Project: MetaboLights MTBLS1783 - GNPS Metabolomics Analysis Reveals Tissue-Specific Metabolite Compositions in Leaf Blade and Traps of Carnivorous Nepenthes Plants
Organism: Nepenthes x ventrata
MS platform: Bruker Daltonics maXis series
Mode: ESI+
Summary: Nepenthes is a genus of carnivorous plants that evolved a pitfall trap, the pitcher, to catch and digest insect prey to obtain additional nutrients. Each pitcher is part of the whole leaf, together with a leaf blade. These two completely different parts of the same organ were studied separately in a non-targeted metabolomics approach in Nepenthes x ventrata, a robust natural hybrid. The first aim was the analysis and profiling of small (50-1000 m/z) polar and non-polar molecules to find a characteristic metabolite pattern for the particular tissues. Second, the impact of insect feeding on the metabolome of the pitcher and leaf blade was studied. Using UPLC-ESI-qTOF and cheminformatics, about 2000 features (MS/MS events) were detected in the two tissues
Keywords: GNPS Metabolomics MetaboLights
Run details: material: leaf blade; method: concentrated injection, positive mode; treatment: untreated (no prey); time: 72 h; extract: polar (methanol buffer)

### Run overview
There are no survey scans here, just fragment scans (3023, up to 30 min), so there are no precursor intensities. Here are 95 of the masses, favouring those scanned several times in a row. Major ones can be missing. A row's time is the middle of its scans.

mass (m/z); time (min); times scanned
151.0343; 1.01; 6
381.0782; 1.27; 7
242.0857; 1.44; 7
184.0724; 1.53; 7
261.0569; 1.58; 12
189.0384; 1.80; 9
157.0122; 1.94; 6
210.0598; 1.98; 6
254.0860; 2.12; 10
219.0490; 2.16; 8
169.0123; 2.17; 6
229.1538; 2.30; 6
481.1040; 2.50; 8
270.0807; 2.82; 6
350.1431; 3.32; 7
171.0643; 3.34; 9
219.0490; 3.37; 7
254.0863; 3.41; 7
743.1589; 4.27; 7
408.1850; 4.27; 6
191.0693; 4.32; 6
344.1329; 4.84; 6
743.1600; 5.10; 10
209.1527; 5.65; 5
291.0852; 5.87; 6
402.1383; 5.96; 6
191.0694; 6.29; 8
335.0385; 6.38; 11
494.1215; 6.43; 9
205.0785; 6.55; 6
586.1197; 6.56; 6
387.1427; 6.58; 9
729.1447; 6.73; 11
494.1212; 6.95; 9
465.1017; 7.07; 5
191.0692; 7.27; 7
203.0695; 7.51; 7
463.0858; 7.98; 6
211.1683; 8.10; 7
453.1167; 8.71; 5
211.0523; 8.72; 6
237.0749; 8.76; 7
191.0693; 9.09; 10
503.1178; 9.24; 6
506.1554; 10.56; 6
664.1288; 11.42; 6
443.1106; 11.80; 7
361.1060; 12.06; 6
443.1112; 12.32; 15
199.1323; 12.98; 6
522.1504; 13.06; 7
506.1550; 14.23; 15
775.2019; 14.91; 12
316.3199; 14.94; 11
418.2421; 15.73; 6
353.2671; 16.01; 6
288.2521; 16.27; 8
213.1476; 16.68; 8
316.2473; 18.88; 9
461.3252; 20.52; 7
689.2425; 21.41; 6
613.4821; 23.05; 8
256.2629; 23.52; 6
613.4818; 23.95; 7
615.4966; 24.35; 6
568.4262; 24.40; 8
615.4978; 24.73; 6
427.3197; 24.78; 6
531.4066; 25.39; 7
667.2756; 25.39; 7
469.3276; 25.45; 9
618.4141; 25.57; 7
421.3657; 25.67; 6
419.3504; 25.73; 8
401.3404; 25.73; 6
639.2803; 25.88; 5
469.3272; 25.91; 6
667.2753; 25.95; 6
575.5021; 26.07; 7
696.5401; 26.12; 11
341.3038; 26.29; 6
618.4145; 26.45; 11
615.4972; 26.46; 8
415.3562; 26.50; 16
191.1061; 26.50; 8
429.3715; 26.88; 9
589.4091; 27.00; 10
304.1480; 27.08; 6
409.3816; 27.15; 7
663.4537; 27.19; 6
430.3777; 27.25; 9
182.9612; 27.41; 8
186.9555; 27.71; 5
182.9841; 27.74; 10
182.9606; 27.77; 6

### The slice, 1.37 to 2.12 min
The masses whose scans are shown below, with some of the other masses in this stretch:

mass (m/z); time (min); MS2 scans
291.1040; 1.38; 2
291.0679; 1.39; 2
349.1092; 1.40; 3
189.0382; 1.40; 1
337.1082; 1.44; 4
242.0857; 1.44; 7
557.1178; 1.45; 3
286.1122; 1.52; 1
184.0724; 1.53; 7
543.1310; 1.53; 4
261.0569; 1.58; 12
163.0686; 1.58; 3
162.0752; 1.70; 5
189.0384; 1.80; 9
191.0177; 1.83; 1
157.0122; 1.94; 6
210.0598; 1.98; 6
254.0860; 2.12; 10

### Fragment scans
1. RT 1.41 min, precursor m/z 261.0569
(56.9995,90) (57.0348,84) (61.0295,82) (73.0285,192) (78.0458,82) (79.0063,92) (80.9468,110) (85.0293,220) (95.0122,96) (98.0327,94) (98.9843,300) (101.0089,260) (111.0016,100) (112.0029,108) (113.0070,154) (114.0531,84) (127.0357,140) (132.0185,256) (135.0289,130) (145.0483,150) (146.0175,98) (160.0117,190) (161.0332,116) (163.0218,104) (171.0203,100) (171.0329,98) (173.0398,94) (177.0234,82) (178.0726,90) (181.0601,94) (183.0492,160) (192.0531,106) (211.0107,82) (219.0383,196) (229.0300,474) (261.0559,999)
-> Best ion formula, uncertain: C8H14NaO8+. Another ion of the same compound would help confirm this.

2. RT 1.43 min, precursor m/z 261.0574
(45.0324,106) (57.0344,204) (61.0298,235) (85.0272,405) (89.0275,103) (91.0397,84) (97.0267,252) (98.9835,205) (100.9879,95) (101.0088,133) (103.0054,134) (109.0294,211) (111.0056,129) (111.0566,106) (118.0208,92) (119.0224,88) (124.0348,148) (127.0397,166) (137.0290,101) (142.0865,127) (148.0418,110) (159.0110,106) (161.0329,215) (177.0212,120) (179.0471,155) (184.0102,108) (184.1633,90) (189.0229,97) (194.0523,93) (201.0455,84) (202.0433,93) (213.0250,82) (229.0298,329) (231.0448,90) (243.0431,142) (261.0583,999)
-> Best ion formula, uncertain: C8H14NaO8+. Another ion of the same compound would help confirm this.

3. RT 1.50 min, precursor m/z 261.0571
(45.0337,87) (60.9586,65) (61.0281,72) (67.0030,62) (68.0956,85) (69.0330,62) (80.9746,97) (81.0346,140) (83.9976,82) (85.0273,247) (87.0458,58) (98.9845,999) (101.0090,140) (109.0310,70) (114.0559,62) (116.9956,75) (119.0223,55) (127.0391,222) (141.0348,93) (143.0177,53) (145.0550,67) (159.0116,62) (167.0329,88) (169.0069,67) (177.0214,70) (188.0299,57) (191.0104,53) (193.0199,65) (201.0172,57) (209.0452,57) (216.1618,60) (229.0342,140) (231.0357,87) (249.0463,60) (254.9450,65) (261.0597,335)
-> Best ion formula, uncertain: C8H14NaO8+. Another ion of the same compound would help confirm this.
Peak formulas, by exact mass:
45.0337 = C2H5O+
61.0281 = C2H5O2+
69.0330 = C4H5O+
85.0273 = C4H5O2+
127.0391 = C6H7O3+
167.0329 = C8H7O4+
261.0597 = precursor

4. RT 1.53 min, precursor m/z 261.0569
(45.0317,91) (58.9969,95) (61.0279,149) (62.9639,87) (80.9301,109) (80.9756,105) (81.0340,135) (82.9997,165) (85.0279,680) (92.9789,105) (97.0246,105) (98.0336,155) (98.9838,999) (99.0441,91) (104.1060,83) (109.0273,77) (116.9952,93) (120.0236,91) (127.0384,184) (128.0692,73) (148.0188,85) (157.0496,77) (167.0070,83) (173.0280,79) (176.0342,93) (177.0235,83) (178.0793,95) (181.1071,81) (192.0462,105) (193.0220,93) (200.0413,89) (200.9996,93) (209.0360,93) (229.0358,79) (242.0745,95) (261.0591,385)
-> By mass alone: 99.0441 C5H7O2+, 85.0279 C4H5O2+, 81.0340 C5H5O+, 61.0279 C2H5O2+. Ranked ion formulas (unconfirmed): C8H14NaO8+ 0.12. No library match.

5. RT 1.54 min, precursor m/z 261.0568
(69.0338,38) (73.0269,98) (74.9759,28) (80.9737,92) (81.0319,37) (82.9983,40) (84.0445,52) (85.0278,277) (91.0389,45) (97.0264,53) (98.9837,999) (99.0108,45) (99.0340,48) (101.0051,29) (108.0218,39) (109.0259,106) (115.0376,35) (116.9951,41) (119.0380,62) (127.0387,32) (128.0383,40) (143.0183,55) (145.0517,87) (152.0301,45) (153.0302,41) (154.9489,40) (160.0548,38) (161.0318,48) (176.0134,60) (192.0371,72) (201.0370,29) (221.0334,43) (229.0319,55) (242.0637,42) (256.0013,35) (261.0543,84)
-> Best ion formula, uncertain: C8H14NaO8+. This spectrum alone may not be enough to confirm it.
Peak formulas, by exact mass:
85.0278 = C4H5O2+
91.0389 = C3H7O3+
97.0264 = C3H6NaO2+
109.0259 = C4H6NaO2+
229.0319 = C7H10NaO7+ (CH4O lost)

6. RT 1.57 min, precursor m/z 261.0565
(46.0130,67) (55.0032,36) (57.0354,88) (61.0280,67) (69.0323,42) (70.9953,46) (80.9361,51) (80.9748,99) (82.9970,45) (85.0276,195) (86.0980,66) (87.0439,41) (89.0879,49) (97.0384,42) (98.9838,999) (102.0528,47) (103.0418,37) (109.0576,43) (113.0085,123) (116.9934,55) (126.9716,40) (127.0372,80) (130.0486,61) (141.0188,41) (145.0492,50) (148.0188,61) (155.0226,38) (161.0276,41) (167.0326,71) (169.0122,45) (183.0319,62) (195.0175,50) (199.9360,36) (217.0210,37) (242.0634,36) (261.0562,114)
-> By mass alone: 85.0276 C4H5O2+, 61.0280 C2H5O2+. No formula scored well. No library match.

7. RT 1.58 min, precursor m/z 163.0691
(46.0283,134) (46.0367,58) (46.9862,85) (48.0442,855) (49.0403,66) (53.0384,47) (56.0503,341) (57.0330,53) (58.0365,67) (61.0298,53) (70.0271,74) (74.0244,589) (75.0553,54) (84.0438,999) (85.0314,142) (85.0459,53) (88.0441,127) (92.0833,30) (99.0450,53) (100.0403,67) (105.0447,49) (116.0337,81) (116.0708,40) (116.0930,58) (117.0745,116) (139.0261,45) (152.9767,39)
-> By mass alone: 116.0337 C4H6NO3+, 84.0438 C4H6NO+, 57.0330 C3H5O+. Commonly read as 84.0438 (glutamate or glutamine fragment), though other structures fit. No formula scored well. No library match.

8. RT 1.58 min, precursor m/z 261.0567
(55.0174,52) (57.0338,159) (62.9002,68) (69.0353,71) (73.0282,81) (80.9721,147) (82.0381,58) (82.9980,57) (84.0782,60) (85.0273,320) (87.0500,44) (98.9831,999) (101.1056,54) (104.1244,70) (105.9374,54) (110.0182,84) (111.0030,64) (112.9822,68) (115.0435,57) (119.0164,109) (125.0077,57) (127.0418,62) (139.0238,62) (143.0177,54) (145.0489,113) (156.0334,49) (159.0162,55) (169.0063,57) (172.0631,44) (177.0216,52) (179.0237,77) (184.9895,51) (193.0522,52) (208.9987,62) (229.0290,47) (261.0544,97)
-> By mass alone: 73.0282 C3H5O2+, 57.0338 C3H5O+, 55.0174 C3H3O+. No formula scored well. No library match.

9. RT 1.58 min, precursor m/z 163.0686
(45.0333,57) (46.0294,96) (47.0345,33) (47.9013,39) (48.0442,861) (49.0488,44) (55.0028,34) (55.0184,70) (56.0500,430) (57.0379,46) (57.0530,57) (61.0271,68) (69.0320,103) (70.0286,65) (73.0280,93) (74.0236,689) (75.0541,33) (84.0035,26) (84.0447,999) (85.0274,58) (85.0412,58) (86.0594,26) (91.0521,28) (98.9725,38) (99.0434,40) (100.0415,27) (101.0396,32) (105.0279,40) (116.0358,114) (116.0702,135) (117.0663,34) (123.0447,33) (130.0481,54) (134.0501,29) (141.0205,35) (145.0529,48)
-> By mass alone: 85.0274 C4H5O2+. No formula scored well. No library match.

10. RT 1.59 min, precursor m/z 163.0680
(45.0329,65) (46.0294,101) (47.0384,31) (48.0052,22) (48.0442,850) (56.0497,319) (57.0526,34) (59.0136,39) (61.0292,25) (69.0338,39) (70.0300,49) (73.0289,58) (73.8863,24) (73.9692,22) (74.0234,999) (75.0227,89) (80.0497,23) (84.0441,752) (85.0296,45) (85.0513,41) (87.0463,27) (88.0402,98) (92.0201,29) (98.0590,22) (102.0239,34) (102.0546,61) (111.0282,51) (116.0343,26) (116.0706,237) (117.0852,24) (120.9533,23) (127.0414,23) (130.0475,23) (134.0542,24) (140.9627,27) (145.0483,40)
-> By mass alone: 116.0706 C5H10NO2+. No formula scored well. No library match.

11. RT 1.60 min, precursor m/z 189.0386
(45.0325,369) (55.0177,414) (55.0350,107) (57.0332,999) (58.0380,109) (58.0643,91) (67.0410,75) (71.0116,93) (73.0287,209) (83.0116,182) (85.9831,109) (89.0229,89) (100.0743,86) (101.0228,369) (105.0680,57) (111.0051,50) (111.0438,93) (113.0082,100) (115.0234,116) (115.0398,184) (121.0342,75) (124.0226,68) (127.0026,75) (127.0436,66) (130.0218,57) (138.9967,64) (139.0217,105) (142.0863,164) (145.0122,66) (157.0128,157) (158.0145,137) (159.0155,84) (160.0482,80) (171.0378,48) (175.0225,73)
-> C7H9O6+; most likely C7H8O6 as [M+H]+. No structure assigned. This scan alone may not settle the call.
Structure candidates for C7H8O6 [M+H]+, most likely first:
COC(=O)C(O)C1OC(=O)C=C1O: 0.07
COC(=O)C1OC(=O)C(O)=C1OC (in silico): 0.06
methyl 5-hydroxy-3,4-dioxooxane-2-carboxylate, COC(=O)C1OCC(O)C(=O)C1=O: 0.05
other: 0.82
Peak formulas, by exact mass:
45.0325 = C2H5O+
55.0177 = C3H3O+
57.0332 = C3H5O+
73.0287 = C3H5O2+
83.0116 = C4H3O2+
89.0229 = C3H5O3+
101.0228 = C4H5O3+ (C3H4O3 lost)
111.0438 = C6H7O2+ (CH2O4 lost)
127.0026 = C5H3O4+ (C2H6O2 lost)
145.0122 = C5H5O5+ (C2H4O lost)
157.0128 = C6H5O5+ (CH4O lost)
175.0225 = C6H7O6+ (CH2 lost)

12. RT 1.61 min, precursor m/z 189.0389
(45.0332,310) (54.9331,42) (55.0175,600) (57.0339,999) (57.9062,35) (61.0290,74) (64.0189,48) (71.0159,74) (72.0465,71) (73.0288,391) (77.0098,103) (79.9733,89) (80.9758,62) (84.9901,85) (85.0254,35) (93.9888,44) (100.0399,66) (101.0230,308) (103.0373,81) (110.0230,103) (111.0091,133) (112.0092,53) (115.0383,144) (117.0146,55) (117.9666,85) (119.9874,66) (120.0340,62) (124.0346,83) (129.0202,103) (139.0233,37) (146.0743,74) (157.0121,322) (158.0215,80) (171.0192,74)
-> C7H9O6+; most likely C7H8O6 as [M+H]+. No structure assigned.
Structure candidates for C7H8O6 [M+H]+, most likely first:
5-(1-hydroxy-2-methoxyethyl)oxolane-2,3,4-trione, COCC(O)C1OC(=O)C(=O)C1=O: 0.05
COC1=C(O)C(=O)OC1C(=O)CO (in silico): 0.04
COC(=O)C1OC(=O)C(O)=C1OC (in silico): 0.04
other: 0.87
Peak formulas, by exact mass:
45.0332 = C2H5O+
55.0175 = C3H3O+
57.0339 = C3H5O+
61.0290 = C2H5O2+
73.0288 = C3H5O2+
101.0230 = C4H5O3+ (C3H4O3 lost)
115.0383 = C5H7O3+ (C2H2O3 lost)
157.0121 = C6H5O5+ (CH4O lost)

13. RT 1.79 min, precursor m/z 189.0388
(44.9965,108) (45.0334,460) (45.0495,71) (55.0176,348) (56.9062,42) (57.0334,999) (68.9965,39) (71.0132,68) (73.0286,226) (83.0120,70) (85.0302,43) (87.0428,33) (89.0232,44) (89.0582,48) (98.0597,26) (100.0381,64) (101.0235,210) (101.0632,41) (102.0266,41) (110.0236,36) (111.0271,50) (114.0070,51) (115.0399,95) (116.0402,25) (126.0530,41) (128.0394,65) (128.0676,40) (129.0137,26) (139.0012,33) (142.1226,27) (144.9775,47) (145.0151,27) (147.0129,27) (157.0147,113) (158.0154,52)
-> C7H9O6+; most likely C7H8O6 as [M+H]+. No structure assigned.
Structure candidates for C7H8O6 [M+H]+, most likely first:
5-(1-hydroxy-2-methoxyethyl)oxolane-2,3,4-trione, COCC(O)C1OC(=O)C(=O)C1=O: 0.05
COC1=C(O)C(=O)OC1C(=O)CO (in silico): 0.04
COC(=O)C1OC(=O)C(O)=C1OC (in silico): 0.04
other: 0.87
Peak formulas, by exact mass:
44.9965 = CHO2+
45.0334 = C2H5O+
55.0176 = C3H3O+
57.0334 = C3H5O+
71.0132 = C3H3O2+
73.0286 = C3H5O2+
83.0120 = C4H3O2+
89.0232 = C3H5O3+
101.0235 = C4H5O3+ (C3H4O3 lost)

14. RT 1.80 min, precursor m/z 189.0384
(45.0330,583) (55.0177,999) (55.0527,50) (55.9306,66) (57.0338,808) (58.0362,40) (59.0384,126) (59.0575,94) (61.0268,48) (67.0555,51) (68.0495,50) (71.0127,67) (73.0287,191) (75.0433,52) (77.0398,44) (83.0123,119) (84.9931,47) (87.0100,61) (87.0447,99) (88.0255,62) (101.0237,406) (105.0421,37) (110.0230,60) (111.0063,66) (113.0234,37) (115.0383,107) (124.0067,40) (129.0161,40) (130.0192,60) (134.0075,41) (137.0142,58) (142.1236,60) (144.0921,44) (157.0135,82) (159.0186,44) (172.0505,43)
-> C7H9O6+; most likely C7H8O6 as [M+H]+. No structure assigned.
Structure candidates for C7H8O6 [M+H]+, most likely first:
5-(1-hydroxy-2-methoxyethyl)oxolane-2,3,4-trione, COCC(O)C1OC(=O)C(=O)C1=O: 0.05
COC1=C(O)C(=O)OC1C(=O)CO (in silico): 0.04
COC(=O)C1OC(=O)C(O)=C1OC (in silico): 0.04
other: 0.87
Peak formulas, by exact mass:
45.0330 = C2H5O+
55.0177 = C3H3O+
57.0338 = C3H5O+
71.0127 = C3H3O2+
73.0287 = C3H5O2+
75.0433 = C3H7O2+
83.0123 = C4H3O2+
87.0447 = C4H7O2+
101.0237 = C4H5O3+ (C3H4O3 lost)
115.0383 = C5H7O3+ (C2H2O3 lost)
157.0135 = C6H5O5+ (CH4O lost)

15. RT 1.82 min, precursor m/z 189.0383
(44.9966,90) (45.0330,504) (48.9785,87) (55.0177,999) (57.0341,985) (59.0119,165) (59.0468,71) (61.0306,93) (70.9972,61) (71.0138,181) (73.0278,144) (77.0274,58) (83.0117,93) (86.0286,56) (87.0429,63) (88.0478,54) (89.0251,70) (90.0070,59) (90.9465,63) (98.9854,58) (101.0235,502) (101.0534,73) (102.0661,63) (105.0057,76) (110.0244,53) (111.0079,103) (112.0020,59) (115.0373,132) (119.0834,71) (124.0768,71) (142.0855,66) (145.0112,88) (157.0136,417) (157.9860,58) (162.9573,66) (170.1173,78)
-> C7H9O6+; most likely C7H8O6 as [M+H]+. No structure assigned.
Structure candidates for C7H8O6 [M+H]+, most likely first:
5-(1-hydroxy-2-methoxyethyl)oxolane-2,3,4-trione, COCC(O)C1OC(=O)C(=O)C1=O: 0.05
COC1=C(O)C(=O)OC1C(=O)CO (in silico): 0.04
COC(=O)C1OC(=O)C(O)=C1OC (in silico): 0.04
other: 0.87
Peak formulas, by exact mass:
44.9966 = CHO2+
45.0330 = C2H5O+
55.0177 = C3H3O+
57.0341 = C3H5O+
59.0119 = C2H3O2+
73.0278 = C3H5O2+
83.0117 = C4H3O2+
87.0429 = C4H7O2+
101.0235 = C4H5O3+ (C3H4O3 lost)
111.0079 = C5H3O3+ (C2H6O3 lost)
157.0136 = C6H5O5+ (CH4O lost)

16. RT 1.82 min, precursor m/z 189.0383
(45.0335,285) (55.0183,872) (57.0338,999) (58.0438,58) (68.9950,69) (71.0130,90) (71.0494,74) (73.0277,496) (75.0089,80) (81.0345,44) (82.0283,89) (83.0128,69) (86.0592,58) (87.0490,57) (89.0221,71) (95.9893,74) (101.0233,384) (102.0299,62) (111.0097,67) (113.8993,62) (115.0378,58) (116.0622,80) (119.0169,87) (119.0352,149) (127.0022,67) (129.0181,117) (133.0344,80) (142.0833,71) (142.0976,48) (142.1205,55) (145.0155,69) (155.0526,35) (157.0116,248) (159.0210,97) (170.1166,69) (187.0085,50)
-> C7H9O6+; most likely C7H8O6 as [M+H]+. No structure assigned.
Structure candidates for C7H8O6 [M+H]+, most likely first:
5-(1-hydroxy-2-methoxyethyl)oxolane-2,3,4-trione, COCC(O)C1OC(=O)C(=O)C1=O: 0.05
COC1=C(O)C(=O)OC1C(=O)CO (in silico): 0.04
COC(=O)C1OC(=O)C(O)=C1OC (in silico): 0.04
other: 0.87
Peak formulas, by exact mass:
45.0335 = C2H5O+
55.0183 = C3H3O+
57.0338 = C3H5O+
71.0130 = C3H3O2+
71.0494 = C4H7O+
73.0277 = C3H5O2+
83.0128 = C4H3O2+
101.0233 = C4H5O3+ (C3H4O3 lost)
115.0378 = C5H7O3+ (C2H2O3 lost)
127.0022 = C5H3O4+ (C2H6O2 lost)
129.0181 = C5H5O4+ (C2H4O2 lost)

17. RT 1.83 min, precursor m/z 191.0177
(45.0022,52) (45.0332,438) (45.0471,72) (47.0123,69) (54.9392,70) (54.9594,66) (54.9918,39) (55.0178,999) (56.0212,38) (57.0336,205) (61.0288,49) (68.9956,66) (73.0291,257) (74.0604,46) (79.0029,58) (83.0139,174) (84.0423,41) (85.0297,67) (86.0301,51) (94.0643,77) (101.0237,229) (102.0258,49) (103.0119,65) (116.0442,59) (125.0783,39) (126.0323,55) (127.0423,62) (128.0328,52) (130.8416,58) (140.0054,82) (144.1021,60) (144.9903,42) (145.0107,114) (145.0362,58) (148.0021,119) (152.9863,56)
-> C6H7O7+; most likely C6H6O7 as [M+H]+. No structure assigned.
Structure candidates for C6H6O7 [M+H]+, most likely first:
Hydroxycitric acid lactone, O=C1CC(O)(C(=O)O)C(C(=O)O)O1: 0.18
2-(5,6-dioxo-1,4-dioxan-2-yl)-2-hydroxyacetic acid, O=C1OCC(C(O)C(=O)O)OC1=O: 0.07
other: 0.75
Peak formulas, by exact mass:
45.0332 = C2H5O+
47.0123 = CH3O2+
55.0178 = C3H3O+
57.0336 = C3H5O+
61.0288 = C2H5O2+
73.0291 = C3H5O2+
101.0237 = C4H5O3+ (C2H2O4 lost)

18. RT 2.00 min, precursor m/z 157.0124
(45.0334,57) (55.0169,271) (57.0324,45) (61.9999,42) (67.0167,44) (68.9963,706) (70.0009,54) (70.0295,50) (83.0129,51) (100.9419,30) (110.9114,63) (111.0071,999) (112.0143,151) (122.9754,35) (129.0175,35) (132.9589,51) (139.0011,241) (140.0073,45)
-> C6H5O5+; most likely C6H4O5 as [M+H]+. No structure assigned.
Structure candidates for C6H4O5 [M+H]+, most likely first:
4-hydroxy-6-oxopyran-2-carboxylic acid, O=C(O)c1cc(O)cc(=O)o1: 0.09
2-hydroxy-6-oxopyran-4-carboxylic acid, O=C(O)c1cc(O)oc(=O)c1: 0.09
4-hydroxy-6-oxopyran-3-carboxylic acid, O=C(O)c1coc(=O)cc1O: 0.06
other: 0.76
Peak formulas, by exact mass:
55.0169 = C3H3O+
57.0324 = C3H5O+ (C3O4 lost)
68.9963 = C3HO2+ (C3H4O3 lost)
83.0129 = C4H3O2+ (C2H2O3 lost)
111.0071 = C5H3O3+ (CH2O2 lost)
112.0143 = C5H4O3+•

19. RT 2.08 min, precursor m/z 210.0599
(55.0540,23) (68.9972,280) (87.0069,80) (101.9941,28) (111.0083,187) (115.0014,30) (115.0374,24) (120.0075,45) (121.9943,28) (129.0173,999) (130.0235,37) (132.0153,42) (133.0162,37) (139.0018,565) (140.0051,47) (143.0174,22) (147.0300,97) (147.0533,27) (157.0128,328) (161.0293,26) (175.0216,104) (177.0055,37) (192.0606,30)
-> Likely Citric acid, O=C(O)CC(O)(CC(=O)O)C(=O)O (C6H8O7, [M+NH4]+). Likely class: Carboxylic acids and derivatives.
Structure candidates for C6H8O7 [M+NH4]+, most likely first:
Citric acid, O=C(O)CC(O)(CC(=O)O)C(=O)O: 0.82
other: 0.18
Peak formulas, by exact mass:
68.9972 = C3HO2+
87.0069 = C3H3O3+
111.0083 = C5H3O3+
129.0173 = C5H5O4+
157.0128 = C6H5O5+ (2 H2O + NH3 lost)

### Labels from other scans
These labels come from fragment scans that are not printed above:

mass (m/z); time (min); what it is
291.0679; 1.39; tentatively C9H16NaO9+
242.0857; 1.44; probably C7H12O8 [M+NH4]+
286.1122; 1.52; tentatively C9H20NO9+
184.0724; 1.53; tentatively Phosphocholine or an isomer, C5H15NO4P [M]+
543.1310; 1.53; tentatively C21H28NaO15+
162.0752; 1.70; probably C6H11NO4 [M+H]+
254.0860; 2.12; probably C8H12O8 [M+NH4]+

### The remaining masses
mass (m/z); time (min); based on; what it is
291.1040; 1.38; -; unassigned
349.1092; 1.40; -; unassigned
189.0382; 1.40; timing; probably [M+H-2H2O]+ of the molecule that gives 242.0857 (C7H12O8)
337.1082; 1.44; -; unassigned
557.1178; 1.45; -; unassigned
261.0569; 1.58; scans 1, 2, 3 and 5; tentatively C8H14NaO8+
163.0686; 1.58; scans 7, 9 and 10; unassigned
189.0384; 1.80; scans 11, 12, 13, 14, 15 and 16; probably C7H8O6 [M+H]+
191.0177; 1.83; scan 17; probably C6H6O7 [M+H]+
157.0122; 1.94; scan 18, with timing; probably [M+H-2H2O]+ of the molecule that gives 210.0598 (likely Citric acid)
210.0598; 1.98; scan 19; likely Citric acid, C6H8O7 [M+NH4]+

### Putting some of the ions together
- At 1.44 min, 2 masses probably come from one molecule, C7H12O8: 242.0857 [M+NH4]+ and 189.0382 [M+H-2H2O]+.
- At 1.98 min, 2 masses probably come from one molecule, likely Citric acid (C6H8O7): 210.0598 [M+NH4]+ and 157.0122 [M+H-2H2O]+.